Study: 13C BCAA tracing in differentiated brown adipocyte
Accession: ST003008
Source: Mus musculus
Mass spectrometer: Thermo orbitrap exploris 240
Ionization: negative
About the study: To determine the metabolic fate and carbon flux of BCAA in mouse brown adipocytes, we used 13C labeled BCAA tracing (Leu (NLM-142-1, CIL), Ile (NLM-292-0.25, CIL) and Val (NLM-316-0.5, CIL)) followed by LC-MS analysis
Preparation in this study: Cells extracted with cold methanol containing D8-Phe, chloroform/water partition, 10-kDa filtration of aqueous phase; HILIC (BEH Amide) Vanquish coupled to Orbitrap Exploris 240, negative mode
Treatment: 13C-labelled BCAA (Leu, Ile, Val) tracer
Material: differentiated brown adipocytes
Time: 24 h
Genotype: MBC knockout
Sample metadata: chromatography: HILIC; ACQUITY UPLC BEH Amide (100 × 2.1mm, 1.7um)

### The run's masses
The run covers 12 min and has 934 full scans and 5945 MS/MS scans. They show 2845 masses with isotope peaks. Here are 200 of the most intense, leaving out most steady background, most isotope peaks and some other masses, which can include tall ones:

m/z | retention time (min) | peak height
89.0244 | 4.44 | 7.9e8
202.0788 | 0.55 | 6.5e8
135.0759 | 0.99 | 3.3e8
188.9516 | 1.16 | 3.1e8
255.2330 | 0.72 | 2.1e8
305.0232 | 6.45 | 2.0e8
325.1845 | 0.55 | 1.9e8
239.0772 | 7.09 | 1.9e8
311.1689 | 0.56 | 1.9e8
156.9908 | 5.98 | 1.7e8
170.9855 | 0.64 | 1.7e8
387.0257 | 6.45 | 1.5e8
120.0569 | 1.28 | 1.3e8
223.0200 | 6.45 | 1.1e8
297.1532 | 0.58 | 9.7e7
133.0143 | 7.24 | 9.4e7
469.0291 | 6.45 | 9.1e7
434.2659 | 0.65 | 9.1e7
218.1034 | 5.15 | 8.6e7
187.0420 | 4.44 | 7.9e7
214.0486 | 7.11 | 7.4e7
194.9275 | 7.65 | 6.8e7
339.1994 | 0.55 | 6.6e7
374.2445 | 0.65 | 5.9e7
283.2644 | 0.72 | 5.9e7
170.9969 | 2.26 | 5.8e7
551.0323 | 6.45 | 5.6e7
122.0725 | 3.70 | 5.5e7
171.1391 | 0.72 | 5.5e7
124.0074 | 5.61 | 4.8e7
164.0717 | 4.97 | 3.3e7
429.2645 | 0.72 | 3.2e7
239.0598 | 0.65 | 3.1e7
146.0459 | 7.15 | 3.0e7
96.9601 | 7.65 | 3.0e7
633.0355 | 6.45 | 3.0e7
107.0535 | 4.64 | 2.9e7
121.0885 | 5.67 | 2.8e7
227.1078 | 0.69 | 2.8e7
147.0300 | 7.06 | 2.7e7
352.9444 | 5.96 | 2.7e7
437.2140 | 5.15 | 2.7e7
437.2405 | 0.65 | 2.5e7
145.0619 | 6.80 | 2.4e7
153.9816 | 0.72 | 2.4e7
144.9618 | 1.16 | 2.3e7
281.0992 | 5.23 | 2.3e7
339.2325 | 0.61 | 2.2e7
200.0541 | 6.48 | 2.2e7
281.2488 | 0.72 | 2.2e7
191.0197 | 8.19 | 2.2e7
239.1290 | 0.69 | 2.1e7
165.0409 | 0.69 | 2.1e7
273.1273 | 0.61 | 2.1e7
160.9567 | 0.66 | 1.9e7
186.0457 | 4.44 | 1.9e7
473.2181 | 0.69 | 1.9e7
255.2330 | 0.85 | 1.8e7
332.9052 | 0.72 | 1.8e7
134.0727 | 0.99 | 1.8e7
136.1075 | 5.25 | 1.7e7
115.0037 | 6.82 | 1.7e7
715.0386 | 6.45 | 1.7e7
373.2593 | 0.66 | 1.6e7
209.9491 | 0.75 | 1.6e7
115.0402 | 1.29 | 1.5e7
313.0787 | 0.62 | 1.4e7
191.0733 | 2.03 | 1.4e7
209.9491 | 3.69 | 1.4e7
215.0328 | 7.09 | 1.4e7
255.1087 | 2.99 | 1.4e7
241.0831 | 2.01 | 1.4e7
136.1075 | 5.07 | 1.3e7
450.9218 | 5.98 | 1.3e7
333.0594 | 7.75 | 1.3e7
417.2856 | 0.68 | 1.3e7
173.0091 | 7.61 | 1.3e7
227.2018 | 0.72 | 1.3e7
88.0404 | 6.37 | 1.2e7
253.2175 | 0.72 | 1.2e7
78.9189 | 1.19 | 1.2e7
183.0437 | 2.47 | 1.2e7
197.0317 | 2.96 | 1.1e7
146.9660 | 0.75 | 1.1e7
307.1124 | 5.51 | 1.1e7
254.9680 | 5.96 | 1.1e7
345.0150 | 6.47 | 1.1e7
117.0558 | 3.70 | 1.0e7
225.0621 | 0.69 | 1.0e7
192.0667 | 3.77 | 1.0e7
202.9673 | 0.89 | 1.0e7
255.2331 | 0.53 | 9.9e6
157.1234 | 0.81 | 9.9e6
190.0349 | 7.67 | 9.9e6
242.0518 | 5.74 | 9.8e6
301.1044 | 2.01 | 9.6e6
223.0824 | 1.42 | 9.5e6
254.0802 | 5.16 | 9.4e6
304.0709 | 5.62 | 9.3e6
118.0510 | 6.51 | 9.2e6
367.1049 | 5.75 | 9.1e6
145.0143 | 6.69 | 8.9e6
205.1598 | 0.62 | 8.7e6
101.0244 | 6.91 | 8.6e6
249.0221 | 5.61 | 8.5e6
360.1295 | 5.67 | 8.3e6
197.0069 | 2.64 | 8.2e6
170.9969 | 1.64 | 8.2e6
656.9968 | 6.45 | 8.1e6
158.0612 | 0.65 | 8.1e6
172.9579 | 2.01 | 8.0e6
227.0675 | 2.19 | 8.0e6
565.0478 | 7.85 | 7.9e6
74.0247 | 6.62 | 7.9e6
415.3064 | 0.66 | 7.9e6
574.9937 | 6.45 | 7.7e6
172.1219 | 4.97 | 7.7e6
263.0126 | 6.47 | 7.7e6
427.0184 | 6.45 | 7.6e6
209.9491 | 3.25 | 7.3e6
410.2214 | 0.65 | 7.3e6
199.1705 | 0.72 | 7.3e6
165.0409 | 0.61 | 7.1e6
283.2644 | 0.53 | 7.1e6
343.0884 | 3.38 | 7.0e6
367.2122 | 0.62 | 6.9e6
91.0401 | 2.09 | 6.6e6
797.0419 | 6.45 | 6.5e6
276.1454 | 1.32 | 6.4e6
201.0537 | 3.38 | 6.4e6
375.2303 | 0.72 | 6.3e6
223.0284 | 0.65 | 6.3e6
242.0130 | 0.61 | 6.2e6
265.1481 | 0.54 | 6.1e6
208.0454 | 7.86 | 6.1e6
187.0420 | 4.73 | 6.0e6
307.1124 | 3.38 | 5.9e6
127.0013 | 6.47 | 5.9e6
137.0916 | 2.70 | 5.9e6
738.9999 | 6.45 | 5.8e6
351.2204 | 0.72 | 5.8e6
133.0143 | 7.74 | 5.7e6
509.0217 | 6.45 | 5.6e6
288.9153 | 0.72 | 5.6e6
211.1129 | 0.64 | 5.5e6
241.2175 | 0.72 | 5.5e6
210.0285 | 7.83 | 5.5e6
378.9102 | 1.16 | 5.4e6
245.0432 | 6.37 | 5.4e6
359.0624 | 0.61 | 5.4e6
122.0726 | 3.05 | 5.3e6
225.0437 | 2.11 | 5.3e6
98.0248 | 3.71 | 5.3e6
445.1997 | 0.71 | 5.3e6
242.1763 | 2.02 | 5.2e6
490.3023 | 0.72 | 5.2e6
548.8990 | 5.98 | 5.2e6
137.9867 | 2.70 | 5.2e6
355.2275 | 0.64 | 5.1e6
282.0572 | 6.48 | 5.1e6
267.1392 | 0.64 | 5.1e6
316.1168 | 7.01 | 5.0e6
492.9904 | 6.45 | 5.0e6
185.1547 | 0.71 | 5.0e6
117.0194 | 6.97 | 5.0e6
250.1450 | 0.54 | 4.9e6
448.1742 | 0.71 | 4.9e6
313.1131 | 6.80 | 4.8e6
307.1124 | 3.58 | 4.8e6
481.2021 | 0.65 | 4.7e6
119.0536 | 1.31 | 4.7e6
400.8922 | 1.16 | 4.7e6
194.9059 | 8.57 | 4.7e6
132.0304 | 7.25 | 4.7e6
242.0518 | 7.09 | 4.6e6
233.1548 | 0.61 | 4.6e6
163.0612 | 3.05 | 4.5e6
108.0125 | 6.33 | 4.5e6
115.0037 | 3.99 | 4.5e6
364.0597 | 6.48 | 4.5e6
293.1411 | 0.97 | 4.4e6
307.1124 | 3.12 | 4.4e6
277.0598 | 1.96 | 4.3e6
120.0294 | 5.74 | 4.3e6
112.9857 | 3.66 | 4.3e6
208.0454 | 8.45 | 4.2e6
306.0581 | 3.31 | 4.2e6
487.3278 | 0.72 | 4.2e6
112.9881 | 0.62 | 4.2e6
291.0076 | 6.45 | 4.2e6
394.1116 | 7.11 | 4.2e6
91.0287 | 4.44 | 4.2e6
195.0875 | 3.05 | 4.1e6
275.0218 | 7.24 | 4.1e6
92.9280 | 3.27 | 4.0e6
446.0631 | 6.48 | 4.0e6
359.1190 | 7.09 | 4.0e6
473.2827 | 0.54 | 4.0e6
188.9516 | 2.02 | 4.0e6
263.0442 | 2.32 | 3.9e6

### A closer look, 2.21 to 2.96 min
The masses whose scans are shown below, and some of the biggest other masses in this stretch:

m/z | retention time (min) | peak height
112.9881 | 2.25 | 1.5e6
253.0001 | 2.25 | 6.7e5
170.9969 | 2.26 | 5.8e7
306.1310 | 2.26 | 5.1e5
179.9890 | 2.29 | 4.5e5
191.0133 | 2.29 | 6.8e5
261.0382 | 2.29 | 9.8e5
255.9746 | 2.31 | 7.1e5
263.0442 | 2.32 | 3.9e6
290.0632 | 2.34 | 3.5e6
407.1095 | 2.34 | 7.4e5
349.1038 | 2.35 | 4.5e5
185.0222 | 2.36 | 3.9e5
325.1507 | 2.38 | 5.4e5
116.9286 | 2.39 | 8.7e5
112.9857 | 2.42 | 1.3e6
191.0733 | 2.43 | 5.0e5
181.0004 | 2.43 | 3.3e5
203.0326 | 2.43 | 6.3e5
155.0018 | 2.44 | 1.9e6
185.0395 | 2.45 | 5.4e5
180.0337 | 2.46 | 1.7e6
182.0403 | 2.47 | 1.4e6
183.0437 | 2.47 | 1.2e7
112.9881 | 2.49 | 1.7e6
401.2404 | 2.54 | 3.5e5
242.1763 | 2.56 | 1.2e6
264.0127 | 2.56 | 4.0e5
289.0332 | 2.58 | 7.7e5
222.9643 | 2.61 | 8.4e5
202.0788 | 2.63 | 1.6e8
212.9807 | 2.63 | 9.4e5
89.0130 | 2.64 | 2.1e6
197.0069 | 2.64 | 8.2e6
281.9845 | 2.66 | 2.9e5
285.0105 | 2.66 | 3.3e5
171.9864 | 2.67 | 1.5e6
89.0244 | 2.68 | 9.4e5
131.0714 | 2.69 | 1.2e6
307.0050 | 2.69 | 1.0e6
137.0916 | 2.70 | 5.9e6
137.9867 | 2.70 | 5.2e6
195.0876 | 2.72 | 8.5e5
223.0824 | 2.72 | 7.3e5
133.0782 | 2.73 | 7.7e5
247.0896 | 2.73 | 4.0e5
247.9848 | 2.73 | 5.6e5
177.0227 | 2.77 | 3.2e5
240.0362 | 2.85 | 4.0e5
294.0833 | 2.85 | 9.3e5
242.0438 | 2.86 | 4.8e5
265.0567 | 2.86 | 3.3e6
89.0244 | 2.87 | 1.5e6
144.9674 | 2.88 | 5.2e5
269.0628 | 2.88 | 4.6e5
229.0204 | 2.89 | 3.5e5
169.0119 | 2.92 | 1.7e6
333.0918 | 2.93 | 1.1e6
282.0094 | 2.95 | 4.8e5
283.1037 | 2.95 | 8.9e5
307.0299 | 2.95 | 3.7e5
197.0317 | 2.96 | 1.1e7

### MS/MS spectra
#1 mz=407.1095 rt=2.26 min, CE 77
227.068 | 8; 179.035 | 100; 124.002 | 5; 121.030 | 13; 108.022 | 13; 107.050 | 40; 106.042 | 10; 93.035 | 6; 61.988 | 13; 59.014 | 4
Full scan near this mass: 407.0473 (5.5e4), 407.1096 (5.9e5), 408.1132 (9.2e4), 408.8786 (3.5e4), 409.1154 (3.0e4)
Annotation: Ranked ion formulas (unconfirmed): C18H19N2O9- 0.89. If C18H19N2O9-: fragments: 227.068 C9H11N2O5-, 179.035 C9H7O4-, 121.030 C7H5O2-, 107.050 C7H7O-, 93.035 C6H5O-, 59.014 C2H3O2-.

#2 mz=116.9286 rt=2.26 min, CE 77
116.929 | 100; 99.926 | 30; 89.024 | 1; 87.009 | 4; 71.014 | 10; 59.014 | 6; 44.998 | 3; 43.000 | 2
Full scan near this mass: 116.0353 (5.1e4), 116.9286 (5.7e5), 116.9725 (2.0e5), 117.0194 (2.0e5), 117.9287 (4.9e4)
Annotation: No annotation.

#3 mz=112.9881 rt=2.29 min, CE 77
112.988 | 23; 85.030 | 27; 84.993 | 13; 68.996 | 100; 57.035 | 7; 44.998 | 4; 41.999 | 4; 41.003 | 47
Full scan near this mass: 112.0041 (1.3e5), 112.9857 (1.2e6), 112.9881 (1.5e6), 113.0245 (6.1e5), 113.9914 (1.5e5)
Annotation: Ion C4HO4-, likely [M-H]- of C4H2O4; structure open. The spectrum may be mixed.

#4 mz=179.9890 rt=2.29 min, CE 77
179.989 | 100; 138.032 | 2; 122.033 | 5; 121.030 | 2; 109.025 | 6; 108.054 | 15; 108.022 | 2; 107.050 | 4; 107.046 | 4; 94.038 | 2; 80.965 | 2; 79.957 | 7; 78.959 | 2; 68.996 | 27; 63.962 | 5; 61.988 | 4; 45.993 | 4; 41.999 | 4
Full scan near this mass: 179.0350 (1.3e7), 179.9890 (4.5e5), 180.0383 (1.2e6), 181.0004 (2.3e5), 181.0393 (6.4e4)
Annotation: Tentative composition C3F6NO-. This scan alone may not settle the call. The spectrum may be mixed.

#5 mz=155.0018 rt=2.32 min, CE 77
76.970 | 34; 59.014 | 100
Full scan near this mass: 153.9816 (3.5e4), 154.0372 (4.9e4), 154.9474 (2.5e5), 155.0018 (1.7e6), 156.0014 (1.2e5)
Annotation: Tentatively Methanesulfonic acid, CS(=O)(=O)O (CH4O3S, [M+CH3COO]-). This ion alone may not settle the call. (p = 0.66).
Annotated peaks: 59.014: C2H3O2- | 76.970: CHO2S-

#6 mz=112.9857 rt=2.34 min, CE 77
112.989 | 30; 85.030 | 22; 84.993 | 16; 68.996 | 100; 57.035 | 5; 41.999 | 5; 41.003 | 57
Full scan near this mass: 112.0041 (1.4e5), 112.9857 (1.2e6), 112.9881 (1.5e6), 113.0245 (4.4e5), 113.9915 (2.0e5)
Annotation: Losses from the precursor: CO2 to 68.996. By mass alone: 41.003 C2HO-. The spectrum may be mixed.

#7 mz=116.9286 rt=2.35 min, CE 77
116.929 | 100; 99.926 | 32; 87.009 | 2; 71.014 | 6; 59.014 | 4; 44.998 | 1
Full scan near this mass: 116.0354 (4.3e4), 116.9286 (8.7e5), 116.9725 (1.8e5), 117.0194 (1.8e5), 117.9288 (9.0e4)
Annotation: Not annotated.

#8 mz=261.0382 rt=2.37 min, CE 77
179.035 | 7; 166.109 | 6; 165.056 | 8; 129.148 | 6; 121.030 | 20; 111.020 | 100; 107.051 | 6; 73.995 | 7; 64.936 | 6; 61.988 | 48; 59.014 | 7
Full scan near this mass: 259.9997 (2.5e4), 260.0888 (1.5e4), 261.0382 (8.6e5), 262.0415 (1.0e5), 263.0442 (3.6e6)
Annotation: By mass alone: 111.020 C4H3N2O2-, 107.051 C7H7O-, 59.014 C2H3O2-.

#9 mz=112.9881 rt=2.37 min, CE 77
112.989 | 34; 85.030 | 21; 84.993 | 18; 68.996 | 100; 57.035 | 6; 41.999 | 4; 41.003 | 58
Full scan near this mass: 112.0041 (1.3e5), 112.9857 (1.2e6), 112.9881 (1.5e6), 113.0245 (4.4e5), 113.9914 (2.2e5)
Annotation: Ion C4HO4-, likely [M-H]- of C4H2O4; structure open. The spectrum may be mixed.

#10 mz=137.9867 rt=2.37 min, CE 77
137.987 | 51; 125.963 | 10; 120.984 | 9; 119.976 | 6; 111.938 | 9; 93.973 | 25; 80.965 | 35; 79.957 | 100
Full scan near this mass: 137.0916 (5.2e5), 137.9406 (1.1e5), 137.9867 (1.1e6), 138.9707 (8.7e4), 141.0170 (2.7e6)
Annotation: Tentatively 2-nitrosoethanesulfonic acid, O=NCCS(=O)(=O)O (C2H5NO4S, [M-H]-). (p = 0.52).
Annotated peaks: 80.965: HO3S- | 119.976: C2H2NO3S- | 137.987: precursor
Chance of each structure for C2H5NO4S [M-H]-: 2-nitrosoethanesulfonic acid, O=NCCS(=O)(=O)O (0.52) | not listed (0.48)

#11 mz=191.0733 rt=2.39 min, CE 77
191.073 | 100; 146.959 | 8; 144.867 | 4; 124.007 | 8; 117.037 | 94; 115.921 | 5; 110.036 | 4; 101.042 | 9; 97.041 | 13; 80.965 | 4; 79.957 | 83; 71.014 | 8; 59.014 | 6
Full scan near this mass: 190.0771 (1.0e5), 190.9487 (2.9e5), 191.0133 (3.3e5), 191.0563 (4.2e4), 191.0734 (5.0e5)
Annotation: By mass alone: 71.014 C3H3O2-, 59.014 C2H3O2-. The spectrum may be mixed.

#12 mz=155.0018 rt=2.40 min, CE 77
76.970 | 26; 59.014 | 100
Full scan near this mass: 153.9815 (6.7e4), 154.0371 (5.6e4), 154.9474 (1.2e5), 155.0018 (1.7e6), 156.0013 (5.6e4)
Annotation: Tentatively Methanesulfonic acid, CS(=O)(=O)O (CH4O3S, [M+CH3COO]-). This ion alone may not settle the call. (p = 0.60).
Annotated peaks: 59.014: C2H3O2- | 76.970: CHO2S-

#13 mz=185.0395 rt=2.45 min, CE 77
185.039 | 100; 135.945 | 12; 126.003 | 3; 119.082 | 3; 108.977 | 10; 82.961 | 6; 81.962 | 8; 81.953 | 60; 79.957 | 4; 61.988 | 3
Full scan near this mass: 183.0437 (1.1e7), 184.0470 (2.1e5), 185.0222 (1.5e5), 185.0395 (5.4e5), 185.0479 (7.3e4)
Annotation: Reads as inorganic or metal-containing ion. (p = 0.80)

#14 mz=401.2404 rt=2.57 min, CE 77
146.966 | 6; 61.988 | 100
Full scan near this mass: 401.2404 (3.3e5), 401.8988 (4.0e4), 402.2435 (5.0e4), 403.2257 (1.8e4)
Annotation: Ranked ion formulas (unconfirmed): C18H33N4O6- 0.78.

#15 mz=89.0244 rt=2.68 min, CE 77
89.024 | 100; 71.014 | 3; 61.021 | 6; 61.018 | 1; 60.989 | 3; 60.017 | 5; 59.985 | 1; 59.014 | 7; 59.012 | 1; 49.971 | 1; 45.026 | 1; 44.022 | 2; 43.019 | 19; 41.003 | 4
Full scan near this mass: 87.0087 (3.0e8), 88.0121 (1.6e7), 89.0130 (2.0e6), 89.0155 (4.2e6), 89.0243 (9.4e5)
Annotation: Losses from the precursor: CH2O to 59.014, CH2O2 to 43.019. By mass alone: 71.014 C3H3O2-, 59.014 C2H3O2-, 43.019 C2H3O-, 41.003 C2HO-. The spectrum may be mixed.

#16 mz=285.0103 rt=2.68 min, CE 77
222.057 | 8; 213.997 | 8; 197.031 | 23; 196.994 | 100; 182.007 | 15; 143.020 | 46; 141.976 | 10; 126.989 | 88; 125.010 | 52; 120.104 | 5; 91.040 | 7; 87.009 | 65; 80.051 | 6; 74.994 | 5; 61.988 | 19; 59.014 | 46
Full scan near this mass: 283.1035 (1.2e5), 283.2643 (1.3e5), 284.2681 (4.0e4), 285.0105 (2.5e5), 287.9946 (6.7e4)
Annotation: By mass alone: 80.051 C5H6N-, 59.014 C2H3O2-.

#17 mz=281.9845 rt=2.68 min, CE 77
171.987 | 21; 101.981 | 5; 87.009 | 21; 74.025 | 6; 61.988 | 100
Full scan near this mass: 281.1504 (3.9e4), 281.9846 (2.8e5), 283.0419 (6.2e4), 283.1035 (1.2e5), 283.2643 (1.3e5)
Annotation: By mass alone: 74.025 C2H4NO2-. Ranked ion formulas (unconfirmed): C8H9ClNO6S- 0.14.

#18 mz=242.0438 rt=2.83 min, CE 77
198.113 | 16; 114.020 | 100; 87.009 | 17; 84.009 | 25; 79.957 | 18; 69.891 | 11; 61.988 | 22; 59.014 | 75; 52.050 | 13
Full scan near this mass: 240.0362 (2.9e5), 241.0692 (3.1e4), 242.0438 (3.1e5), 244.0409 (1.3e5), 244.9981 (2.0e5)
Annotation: By mass alone: 114.020 C4H4NO3-, 87.009 C3H3O3-, 84.009 C3H2NO2-, 59.014 C2H3O2-. Ranked ion formulas (unconfirmed): C6H13NO7P- 0.47; C7H13ClNO6- 0.08.

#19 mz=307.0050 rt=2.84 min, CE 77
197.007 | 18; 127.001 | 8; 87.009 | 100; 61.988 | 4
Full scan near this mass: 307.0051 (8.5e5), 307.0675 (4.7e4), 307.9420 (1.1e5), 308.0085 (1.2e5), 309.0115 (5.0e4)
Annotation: By mass alone: 87.009 C3H3O3-. Ranked ion formulas (unconfirmed): C8H7N2O11- 0.20.

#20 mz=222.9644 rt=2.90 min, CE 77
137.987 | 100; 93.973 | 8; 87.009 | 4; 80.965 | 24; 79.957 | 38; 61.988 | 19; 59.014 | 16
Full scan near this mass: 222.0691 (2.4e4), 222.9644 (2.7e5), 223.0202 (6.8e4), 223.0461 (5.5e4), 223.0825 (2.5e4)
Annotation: Reads as inorganic or metal-containing ion. (p = 0.80)

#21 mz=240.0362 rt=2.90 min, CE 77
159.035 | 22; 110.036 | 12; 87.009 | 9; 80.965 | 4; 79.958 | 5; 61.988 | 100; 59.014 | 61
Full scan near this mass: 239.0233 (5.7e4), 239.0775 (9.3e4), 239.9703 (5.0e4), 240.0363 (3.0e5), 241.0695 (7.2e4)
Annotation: Tentative composition C6H10NO9-. (p = 0.51).
Annotated peaks: 59.014: C2H3O2- | 87.009: C3H3O3-

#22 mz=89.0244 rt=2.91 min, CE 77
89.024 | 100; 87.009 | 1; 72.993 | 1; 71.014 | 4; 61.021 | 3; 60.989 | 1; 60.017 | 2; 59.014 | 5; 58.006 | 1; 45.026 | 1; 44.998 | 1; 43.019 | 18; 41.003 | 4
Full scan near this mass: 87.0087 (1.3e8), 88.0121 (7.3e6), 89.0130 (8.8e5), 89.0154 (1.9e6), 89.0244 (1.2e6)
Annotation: Losses from the precursor: CH2O2 to 43.019. Ranked ion formulas (unconfirmed): C3H5O3- 0.97. If C3H5O3-: fragment formulas: 72.993 C2HO3-, 71.014 C3H3O2-, 59.014 C2H3O2-, 44.998 CHO2-, 43.019 C2H3O-, 41.003 C2HO-. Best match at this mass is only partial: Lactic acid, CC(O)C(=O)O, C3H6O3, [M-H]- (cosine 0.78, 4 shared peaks). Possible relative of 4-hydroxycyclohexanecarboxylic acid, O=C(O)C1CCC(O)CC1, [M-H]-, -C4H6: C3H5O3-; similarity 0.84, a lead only. The spectrum may be mixed.

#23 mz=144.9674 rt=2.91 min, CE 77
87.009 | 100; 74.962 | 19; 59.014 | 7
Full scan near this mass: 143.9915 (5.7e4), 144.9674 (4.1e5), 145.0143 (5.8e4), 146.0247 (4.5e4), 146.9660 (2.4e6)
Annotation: Unassigned.

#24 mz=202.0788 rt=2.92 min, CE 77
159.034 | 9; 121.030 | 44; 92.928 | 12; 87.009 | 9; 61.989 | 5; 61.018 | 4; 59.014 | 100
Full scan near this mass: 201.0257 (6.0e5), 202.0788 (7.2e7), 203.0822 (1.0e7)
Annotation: Not annotated.

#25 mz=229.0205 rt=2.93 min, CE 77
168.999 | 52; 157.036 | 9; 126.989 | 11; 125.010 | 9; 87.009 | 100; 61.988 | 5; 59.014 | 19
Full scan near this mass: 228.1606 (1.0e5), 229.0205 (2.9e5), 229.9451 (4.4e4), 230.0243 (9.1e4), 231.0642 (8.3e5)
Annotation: Losses from the precursor: C2H4O2 to 168.999.

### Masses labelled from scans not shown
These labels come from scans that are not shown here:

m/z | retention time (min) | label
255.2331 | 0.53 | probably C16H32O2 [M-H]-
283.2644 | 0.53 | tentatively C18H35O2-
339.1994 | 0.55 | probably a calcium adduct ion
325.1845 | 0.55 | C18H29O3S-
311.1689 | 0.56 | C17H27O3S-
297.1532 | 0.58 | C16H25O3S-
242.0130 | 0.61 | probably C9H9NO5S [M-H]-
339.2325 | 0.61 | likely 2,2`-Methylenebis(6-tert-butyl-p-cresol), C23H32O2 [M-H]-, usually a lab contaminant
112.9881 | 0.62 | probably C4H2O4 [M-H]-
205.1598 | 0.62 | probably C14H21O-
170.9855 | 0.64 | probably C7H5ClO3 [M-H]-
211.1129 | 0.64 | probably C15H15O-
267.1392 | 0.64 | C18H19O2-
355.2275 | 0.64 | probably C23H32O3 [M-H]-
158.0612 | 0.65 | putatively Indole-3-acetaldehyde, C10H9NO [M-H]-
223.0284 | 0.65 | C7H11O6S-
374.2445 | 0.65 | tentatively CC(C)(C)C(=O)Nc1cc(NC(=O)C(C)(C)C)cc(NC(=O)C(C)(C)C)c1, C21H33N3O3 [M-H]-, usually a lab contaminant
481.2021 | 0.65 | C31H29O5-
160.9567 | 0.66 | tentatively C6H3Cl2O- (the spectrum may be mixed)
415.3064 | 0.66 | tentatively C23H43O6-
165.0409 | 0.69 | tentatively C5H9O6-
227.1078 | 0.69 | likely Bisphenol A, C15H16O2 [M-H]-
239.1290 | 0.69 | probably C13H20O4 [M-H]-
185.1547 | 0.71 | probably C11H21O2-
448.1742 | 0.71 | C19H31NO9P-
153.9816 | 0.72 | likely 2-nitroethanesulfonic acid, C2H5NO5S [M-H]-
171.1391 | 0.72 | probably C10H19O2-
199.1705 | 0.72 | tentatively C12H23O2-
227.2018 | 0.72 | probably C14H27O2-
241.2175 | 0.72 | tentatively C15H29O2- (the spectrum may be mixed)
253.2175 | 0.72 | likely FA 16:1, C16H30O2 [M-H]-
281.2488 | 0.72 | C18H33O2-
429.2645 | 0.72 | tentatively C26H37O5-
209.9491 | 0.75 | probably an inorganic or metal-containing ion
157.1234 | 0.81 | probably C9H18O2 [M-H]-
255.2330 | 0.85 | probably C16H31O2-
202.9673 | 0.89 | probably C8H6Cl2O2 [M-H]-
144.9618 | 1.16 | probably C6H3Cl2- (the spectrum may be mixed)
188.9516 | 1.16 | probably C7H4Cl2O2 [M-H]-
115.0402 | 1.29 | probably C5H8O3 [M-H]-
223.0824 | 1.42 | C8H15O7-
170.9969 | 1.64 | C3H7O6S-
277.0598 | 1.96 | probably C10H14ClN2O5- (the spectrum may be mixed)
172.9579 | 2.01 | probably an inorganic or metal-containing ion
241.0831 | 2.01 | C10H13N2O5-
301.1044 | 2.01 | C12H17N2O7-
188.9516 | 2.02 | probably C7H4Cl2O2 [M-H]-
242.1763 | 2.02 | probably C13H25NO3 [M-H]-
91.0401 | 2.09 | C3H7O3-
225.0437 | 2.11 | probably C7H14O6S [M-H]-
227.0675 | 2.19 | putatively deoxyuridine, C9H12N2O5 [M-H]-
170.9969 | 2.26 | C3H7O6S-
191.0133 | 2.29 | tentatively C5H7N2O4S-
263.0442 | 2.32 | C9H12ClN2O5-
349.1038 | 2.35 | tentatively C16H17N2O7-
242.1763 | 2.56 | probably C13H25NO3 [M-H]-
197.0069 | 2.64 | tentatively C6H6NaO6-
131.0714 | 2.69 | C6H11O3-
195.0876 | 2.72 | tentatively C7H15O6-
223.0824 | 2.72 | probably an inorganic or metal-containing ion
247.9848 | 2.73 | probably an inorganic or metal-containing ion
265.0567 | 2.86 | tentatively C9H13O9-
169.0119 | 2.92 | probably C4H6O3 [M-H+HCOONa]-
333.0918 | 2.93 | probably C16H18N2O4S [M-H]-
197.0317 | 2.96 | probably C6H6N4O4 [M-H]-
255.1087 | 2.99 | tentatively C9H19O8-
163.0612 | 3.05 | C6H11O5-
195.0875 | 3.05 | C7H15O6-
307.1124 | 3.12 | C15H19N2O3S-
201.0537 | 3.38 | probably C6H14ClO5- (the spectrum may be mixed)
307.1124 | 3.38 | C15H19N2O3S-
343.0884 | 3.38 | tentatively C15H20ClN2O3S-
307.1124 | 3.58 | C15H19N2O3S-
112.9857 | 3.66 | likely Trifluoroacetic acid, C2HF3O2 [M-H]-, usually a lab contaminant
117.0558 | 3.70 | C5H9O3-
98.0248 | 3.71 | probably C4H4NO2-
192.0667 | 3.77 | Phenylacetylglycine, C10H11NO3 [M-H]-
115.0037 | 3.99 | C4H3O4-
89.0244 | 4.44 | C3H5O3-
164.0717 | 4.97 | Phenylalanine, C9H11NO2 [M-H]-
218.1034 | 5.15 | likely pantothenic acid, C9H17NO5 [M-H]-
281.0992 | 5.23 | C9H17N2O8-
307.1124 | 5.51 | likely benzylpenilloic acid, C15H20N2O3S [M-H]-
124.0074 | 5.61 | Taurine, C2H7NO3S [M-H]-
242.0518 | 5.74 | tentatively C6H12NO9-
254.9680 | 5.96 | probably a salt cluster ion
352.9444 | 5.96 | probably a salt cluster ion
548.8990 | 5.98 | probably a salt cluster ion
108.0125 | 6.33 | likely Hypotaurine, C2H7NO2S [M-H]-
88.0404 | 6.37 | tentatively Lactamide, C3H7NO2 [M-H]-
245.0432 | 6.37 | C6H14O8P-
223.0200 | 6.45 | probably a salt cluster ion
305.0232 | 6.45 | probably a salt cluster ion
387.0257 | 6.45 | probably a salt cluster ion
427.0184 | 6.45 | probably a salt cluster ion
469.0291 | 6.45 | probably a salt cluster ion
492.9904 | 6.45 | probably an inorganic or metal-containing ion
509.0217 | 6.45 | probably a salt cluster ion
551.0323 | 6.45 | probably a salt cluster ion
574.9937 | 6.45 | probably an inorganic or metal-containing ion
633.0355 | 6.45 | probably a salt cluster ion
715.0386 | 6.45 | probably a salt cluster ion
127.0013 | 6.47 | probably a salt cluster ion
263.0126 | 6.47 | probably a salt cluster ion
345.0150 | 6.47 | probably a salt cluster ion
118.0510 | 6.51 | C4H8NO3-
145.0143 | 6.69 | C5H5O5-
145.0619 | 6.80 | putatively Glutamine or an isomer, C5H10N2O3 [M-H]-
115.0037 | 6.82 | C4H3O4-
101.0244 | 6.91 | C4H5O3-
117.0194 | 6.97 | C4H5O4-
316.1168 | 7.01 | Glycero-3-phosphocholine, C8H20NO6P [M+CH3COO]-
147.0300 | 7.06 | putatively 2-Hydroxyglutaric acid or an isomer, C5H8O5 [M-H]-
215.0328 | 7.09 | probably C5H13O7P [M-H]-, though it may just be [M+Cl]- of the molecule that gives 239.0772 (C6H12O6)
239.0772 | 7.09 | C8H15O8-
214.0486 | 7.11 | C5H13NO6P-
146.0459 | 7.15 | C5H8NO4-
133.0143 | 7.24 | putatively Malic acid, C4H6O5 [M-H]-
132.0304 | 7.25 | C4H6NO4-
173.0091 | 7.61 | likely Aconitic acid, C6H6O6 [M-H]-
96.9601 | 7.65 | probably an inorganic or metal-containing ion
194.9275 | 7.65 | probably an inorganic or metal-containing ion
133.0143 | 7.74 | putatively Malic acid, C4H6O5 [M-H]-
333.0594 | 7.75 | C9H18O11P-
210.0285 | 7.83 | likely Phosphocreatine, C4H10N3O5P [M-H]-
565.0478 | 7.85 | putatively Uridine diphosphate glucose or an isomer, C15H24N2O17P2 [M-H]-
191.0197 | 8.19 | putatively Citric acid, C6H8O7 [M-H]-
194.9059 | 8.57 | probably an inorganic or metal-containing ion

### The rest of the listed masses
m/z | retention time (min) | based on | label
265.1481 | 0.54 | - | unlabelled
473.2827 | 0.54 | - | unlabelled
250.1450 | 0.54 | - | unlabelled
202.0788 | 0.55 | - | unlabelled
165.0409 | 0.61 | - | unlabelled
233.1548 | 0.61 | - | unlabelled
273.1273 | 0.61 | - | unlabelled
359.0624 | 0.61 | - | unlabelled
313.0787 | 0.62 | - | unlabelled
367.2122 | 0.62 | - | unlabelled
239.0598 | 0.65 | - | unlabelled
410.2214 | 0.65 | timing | probably [M+Cl]- of the molecule that gives 374.2445 (C21H33N3O3), usually a lab contaminant
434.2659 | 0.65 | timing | probably [M+CH3COO]- of the molecule that gives 374.2445 (C21H33N3O3), usually a lab contaminant
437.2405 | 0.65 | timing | probably [M+NO3]- of the molecule that gives 374.2445 (C21H33N3O3), usually a lab contaminant
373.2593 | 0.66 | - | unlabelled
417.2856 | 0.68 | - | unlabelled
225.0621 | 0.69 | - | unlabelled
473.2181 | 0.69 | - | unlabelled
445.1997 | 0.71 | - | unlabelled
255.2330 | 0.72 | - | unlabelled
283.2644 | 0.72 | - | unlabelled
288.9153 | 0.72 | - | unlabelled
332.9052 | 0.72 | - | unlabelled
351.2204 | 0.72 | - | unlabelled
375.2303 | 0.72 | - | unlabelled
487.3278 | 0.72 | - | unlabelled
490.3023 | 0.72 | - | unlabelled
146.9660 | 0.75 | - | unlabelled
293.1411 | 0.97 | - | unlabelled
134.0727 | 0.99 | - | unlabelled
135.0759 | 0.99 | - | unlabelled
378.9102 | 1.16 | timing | probably [2M-H]- of the molecule that gives 188.9516 (C7H4Cl2O2)
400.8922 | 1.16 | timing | probably [2M+Na-2H]- of the molecule that gives 188.9516 (C7H4Cl2O2)
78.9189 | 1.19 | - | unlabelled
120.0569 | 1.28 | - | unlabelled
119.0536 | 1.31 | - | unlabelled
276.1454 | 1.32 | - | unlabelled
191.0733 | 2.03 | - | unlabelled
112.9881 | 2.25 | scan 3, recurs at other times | probably C4H2O4 [M-H]- (the spectrum may be mixed) (perhaps background, or a peak's tail)
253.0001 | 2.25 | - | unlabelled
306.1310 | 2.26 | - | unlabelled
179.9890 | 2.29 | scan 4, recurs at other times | tentatively C3F6NO- (the spectrum may be mixed) (perhaps background, or a peak's tail)
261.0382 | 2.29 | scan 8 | unlabelled
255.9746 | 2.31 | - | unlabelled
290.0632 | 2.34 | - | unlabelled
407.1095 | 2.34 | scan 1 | unlabelled
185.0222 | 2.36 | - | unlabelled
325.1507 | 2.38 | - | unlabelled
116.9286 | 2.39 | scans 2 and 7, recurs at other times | unlabelled (perhaps background, or a peak's tail)
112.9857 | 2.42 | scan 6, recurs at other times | unlabelled (perhaps background, or a peak's tail)
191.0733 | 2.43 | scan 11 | unlabelled
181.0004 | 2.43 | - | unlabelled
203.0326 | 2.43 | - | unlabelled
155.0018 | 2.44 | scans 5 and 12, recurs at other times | tentatively Methanesulfonic acid, CH4O3S [M+CH3COO]-, usually a lab contaminant (perhaps background, or a peak's tail)
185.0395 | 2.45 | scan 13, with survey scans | probably an isotope peak of 183.0437
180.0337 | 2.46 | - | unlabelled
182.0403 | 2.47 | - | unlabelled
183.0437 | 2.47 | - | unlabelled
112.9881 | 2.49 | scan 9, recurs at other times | probably C4H2O4 [M-H]- (the spectrum may be mixed) (perhaps background, or a peak's tail)
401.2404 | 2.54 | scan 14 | unlabelled
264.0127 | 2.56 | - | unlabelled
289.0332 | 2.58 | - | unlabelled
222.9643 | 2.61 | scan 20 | probably an inorganic or metal-containing ion
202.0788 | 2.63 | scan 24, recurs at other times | unlabelled (perhaps background, or a peak's tail)
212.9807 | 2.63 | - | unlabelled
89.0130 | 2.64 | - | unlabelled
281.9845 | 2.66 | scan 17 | unlabelled
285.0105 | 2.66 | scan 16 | unlabelled
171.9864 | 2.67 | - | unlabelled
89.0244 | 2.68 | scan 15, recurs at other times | unlabelled (perhaps background, or a peak's tail)
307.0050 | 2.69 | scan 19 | unlabelled
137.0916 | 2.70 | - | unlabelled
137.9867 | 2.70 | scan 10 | tentatively 2-nitrosoethanesulfonic acid, C2H5NO4S [M-H]-
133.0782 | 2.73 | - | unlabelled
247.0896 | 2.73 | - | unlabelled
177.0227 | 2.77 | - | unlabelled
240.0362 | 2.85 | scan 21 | tentatively C6H10NO9-
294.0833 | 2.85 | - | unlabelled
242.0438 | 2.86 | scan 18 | unlabelled
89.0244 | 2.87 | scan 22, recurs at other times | unlabelled (perhaps background, or a peak's tail)
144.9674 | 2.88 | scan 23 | unlabelled
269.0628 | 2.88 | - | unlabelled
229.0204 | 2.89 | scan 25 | unlabelled
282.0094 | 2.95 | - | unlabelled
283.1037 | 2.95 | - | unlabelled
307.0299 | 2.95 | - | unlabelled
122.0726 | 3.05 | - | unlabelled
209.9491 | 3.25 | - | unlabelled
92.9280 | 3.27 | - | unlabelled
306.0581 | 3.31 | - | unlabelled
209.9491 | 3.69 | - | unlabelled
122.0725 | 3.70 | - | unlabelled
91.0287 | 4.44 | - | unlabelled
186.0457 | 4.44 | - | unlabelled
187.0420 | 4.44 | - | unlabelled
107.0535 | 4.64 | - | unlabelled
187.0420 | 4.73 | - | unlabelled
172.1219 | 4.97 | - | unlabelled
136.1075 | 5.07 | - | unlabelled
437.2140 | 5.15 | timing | probably [2M-H]- of the molecule that gives 218.1034 (likely pantothenic acid)
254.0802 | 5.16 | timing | probably [M+Cl]- of the molecule that gives 218.1034 (likely pantothenic acid)
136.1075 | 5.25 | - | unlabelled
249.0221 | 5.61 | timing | probably [2M-H]- of the molecule that gives 124.0074 (Taurine)
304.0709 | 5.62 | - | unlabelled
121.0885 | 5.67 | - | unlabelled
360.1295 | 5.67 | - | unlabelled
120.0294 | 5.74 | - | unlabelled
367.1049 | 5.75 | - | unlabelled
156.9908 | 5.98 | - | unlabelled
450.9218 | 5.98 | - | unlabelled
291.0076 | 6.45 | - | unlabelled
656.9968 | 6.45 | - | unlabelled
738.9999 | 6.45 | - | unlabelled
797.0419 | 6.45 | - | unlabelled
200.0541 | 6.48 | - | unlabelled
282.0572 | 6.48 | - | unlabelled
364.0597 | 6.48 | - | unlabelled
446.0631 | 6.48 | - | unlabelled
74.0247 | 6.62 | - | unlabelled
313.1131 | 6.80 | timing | probably [2M+Na-2H]- of the molecule that gives 145.0619 (putatively Glutamine or an isomer)
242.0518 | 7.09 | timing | probably [M+NO3]- of the molecule that gives 239.0772 (C6H12O6)
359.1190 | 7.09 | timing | probably [2M-H]- of the molecule that gives 239.0772 (C6H12O6)
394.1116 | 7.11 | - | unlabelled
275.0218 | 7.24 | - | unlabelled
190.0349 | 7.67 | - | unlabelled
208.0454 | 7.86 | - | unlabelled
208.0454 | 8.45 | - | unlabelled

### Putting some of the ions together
- At 0.65 min, 4 masses probably come from one molecule, tentatively CC(C)(C)C(=O)Nc1cc(NC(=O)C(C)(C)C)cc(NC(=O)C(C)(C)C)c1 (C21H33N3O3), usually a lab contaminant: 374.2445 [M-H]-, 434.2659 [M+CH3COO]-, 410.2214 [M+Cl]- and 437.2405 [M+NO3]-.
- At 1.16 min, 3 masses probably come from one molecule, C7H4Cl2O2: 188.9516 [M-H]-, 378.9102 [2M-H]- and 400.8922 [2M+Na-2H]-.
- At 5.15 min, 3 masses probably come from one molecule, likely pantothenic acid (C9H17NO5): 218.1034 [M-H]-, 254.0802 [M+Cl]- and 437.2140 [2M-H]-.
- At 5.61 min, 2 masses probably come from one molecule, Taurine (C2H7NO3S): 124.0074 [M-H]- and 249.0221 [2M-H]-.
- At 6.80 min, 2 masses probably come from one molecule, putatively Glutamine or an isomer (C5H10N2O3): 145.0619 [M-H]- and 313.1131 [2M+Na-2H]-.
- At 7.09 min, 3 masses probably come from one molecule, C6H12O6: 239.0772 [M+CH3COO]-, 242.0518 [M+NO3]- and 359.1190 [2M-H]-.